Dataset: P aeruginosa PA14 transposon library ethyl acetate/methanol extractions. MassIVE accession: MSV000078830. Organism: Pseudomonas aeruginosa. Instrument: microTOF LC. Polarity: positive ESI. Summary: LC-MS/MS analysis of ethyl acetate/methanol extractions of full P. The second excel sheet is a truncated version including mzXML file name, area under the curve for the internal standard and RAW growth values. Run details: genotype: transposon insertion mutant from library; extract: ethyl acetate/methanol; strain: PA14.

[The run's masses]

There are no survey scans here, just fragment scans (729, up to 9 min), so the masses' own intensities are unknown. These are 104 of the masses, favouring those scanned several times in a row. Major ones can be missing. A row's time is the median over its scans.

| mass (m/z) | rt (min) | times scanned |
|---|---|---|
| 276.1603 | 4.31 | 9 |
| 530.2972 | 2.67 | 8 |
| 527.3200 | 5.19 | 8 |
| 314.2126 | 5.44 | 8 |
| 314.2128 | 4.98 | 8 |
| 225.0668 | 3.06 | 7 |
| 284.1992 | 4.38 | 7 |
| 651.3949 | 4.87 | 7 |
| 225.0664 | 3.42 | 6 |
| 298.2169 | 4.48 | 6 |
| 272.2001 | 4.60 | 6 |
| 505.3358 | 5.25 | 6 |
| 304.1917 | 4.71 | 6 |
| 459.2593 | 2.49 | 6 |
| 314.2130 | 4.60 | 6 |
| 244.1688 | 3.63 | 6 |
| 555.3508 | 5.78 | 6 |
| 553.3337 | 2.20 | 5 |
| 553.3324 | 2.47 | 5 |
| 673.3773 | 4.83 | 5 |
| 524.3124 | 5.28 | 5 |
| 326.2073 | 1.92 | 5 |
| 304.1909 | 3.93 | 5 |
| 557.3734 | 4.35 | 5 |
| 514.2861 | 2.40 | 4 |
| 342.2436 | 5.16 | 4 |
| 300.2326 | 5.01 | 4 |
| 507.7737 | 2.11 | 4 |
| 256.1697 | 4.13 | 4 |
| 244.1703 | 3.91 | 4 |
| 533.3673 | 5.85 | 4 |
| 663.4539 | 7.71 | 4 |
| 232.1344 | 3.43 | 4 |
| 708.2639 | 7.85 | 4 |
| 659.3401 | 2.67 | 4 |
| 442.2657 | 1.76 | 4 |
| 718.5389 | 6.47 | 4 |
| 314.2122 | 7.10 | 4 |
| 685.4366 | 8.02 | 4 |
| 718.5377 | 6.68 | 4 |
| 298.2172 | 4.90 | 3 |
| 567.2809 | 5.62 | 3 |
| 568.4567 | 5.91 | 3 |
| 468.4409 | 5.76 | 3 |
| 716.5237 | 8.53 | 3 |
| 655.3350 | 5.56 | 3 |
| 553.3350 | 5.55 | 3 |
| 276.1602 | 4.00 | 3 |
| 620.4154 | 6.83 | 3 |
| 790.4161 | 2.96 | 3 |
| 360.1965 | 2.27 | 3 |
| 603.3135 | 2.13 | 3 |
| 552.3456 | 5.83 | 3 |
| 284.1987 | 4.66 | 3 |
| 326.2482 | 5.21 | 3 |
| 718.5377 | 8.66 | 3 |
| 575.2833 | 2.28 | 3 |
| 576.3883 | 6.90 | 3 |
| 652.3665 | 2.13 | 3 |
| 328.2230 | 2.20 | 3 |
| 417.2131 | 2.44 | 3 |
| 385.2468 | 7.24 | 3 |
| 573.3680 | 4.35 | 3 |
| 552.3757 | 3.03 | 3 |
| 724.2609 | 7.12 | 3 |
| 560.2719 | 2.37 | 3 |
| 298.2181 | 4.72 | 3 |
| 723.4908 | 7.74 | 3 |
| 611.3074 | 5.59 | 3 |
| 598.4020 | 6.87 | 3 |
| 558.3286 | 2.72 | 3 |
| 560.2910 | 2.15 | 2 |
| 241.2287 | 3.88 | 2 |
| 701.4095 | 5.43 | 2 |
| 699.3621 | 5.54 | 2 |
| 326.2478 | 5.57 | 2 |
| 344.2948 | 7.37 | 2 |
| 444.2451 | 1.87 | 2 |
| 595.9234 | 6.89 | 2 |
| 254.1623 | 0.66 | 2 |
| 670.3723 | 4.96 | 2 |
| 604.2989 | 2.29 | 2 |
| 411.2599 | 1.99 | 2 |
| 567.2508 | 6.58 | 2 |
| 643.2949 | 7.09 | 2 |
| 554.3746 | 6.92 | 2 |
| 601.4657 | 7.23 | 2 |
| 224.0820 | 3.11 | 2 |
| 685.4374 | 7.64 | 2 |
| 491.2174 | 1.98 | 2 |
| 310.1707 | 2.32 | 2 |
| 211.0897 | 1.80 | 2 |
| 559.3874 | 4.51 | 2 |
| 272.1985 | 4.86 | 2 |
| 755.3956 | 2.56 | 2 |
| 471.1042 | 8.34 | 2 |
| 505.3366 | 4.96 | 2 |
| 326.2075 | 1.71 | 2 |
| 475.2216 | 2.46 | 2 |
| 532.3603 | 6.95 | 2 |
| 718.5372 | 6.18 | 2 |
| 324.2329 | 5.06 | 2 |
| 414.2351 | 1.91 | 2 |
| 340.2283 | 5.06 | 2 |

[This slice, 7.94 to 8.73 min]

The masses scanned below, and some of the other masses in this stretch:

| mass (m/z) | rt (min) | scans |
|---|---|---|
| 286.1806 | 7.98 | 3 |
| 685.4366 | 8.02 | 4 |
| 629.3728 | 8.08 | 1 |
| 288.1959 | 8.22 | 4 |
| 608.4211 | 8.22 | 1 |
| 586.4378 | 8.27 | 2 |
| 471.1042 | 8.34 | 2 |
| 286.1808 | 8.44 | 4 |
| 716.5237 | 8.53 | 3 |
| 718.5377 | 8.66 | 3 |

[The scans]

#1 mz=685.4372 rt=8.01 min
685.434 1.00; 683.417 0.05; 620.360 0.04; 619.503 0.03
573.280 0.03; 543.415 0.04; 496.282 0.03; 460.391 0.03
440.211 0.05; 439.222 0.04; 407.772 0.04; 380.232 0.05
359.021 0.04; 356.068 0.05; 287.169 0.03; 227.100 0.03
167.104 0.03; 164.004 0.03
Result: Ion formula probably C42H63NaO4P+. This ion alone may not settle the call.

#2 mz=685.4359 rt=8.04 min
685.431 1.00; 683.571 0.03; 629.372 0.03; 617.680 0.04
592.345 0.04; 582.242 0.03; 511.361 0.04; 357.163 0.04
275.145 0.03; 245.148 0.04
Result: Composition C42H63NaO4P+; not identified further. This ion alone may not settle the call.

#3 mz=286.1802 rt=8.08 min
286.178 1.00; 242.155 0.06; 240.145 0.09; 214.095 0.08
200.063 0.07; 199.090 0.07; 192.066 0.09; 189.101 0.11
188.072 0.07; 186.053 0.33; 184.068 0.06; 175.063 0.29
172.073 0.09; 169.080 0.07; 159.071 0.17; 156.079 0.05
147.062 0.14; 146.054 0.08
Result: Ion formula probably C18H24NO2+. This scan alone may not settle the call.

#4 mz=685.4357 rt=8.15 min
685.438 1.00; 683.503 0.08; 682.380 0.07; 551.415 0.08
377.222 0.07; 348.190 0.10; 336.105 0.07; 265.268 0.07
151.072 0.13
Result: Ion formula probably C42H63NaO4P+. This ion alone may not settle the call.

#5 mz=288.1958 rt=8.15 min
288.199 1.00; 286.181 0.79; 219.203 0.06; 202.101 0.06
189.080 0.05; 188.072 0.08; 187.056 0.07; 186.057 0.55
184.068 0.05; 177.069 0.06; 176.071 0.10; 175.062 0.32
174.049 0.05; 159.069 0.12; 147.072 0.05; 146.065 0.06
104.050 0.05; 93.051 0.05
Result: Composition C18H26NO2+; not identified further.

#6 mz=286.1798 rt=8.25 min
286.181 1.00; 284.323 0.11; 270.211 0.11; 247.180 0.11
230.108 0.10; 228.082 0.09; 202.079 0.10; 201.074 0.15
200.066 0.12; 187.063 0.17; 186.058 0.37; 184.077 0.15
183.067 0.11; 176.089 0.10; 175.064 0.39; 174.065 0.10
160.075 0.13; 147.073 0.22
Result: [M+H]+ of C18H23NO2; best candidate, uncertain: 1-hydroxy-2-(non-1-en-1-yl)quinolin-4-one, CCCCCCCC=Cc1cc(=O)c2ccccc2n1O.

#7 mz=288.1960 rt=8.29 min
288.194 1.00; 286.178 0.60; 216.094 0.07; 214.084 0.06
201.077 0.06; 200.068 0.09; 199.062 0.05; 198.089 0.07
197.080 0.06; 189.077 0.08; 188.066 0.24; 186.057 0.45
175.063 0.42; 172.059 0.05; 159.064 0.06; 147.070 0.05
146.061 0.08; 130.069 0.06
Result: Ion formula probably C18H26NO2+. This scan alone may not settle the call.

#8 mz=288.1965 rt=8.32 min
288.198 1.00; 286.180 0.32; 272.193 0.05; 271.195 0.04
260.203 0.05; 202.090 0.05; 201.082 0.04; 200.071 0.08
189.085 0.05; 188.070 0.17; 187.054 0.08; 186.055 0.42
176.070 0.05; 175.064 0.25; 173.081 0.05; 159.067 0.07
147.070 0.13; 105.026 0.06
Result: Ion formula probably C18H26NO2+. This scan alone may not settle the call.

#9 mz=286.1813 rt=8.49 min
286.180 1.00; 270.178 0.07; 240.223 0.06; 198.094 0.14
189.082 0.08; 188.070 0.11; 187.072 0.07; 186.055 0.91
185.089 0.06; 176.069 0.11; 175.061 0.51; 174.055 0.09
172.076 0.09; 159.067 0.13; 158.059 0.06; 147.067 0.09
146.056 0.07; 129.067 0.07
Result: Ion formula probably C18H24NO2+.
Peak formulas, by exact mass: 158.059 C10H8NO+ | 172.076 C11H10NO+ | 174.055 C10H8NO2+ | 176.069 C10H10NO2+ | 186.055 C11H8NO2+ | 188.070 C11H10NO2+ (loss of C7H14) | 286.180 precursor
Structure candidates for C18H23NO2 [M+H]+, most likely first: 0.19 1-hydroxy-2-(non-1-en-1-yl)quinolin-4-one, CCCCCCCC=Cc1cc(=O)c2ccccc2n1O | 0.08 1-hydroxy-2-[(E)-non-2-enyl]quinolin-4-one, CCCCCCC=CCc1cc(=O)c2ccccc2n1O | 0.73 something else

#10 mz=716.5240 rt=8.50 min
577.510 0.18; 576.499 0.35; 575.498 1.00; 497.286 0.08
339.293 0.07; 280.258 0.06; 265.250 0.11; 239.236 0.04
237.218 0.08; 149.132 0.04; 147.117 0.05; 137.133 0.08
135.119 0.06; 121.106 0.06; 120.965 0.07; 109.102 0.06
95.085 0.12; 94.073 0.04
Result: Probably PE 34:2, C39H74NO8P, as [M+H]+.
Peak formulas, by exact mass: 95.085 C7H11+ | 109.102 C8H13+ | 137.133 C10H17+ | 147.117 C11H15+ | 149.132 C11H17+ | 239.236 C16H31O+ | 265.250 C18H33O+

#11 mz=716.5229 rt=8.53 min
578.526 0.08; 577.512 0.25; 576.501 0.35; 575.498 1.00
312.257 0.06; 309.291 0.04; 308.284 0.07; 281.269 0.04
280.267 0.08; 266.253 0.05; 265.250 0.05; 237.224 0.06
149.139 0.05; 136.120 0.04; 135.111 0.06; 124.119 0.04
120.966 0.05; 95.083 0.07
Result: Likely formula C39H74NO8P ([M+H]+, ion C39H75NO8P+). Class: Glycerophospholipids. This scan alone may not settle the call.
Peak formulas, by exact mass: 237.224 C16H29O+ | 265.250 C18H33O+

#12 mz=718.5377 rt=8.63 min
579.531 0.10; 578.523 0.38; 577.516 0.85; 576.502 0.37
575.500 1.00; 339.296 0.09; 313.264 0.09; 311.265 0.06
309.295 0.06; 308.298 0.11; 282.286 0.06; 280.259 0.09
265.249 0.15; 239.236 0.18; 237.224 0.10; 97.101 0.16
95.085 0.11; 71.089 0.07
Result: Probably PE 34:1, C39H76NO8P, as [M+H]+.
Peak formulas, by exact mass: 95.085 C7H11+ | 97.101 C7H13+ | 237.224 C16H29O+ | 239.236 C16H31O+ | 308.298 C20H38NO+ | 577.516 C37H69O4+ | 578.523 C33H73NO4P+

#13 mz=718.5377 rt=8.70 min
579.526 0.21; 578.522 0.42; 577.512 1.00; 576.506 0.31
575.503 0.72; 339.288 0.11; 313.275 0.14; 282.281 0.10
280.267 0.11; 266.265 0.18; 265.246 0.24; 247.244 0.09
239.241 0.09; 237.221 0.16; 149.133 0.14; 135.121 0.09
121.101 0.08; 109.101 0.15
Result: Tentatively the lipid PE 34:1 (C39H76NO8P, [M+H]+). This scan alone may not settle the call.
Peak formulas, by exact mass: 109.101 C8H13+ | 121.101 C9H13+ | 149.133 C11H17+ | 237.221 C16H29O+ | 247.244 C18H31+ | 282.281 C18H36NO+ | 313.275 C19H37O3+ | 339.288 C21H39O3+ | 575.503 C37H67O4+ | 578.522 C33H73NO4P+

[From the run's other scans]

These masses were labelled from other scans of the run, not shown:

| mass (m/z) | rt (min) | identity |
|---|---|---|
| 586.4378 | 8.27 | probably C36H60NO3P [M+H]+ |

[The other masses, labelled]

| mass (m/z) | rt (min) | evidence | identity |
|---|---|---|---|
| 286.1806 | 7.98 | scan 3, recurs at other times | tentatively C18H24NO2+ (perhaps background, or a peak's tail) |
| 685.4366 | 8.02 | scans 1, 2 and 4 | tentatively C42H63NaO4P+ |
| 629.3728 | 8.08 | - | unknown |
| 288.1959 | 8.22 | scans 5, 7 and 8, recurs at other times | probably C18H26NO2+ (perhaps background, or a peak's tail) |
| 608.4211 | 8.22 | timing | probably [M+Na]+ of the molecule that gives 586.4378 (C36H60NO3P) |
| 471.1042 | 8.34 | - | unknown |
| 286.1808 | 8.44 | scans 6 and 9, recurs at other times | tentatively 1-hydroxy-2-(non-1-en-1-yl)quinolin-4-one, C18H23NO2 [M+H]+ (perhaps background, or a peak's tail) |
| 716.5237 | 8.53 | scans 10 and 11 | likely PE 34:2, C39H74NO8P [M+H]+ |
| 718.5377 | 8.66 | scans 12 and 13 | likely PE 34:1, C39H76NO8P [M+H]+ |

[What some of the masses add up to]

- At 8.27 min, 2 masses probably come from one molecule, C36H60NO3P: 586.4378 [M+H]+ and 608.4211 [M+Na]+.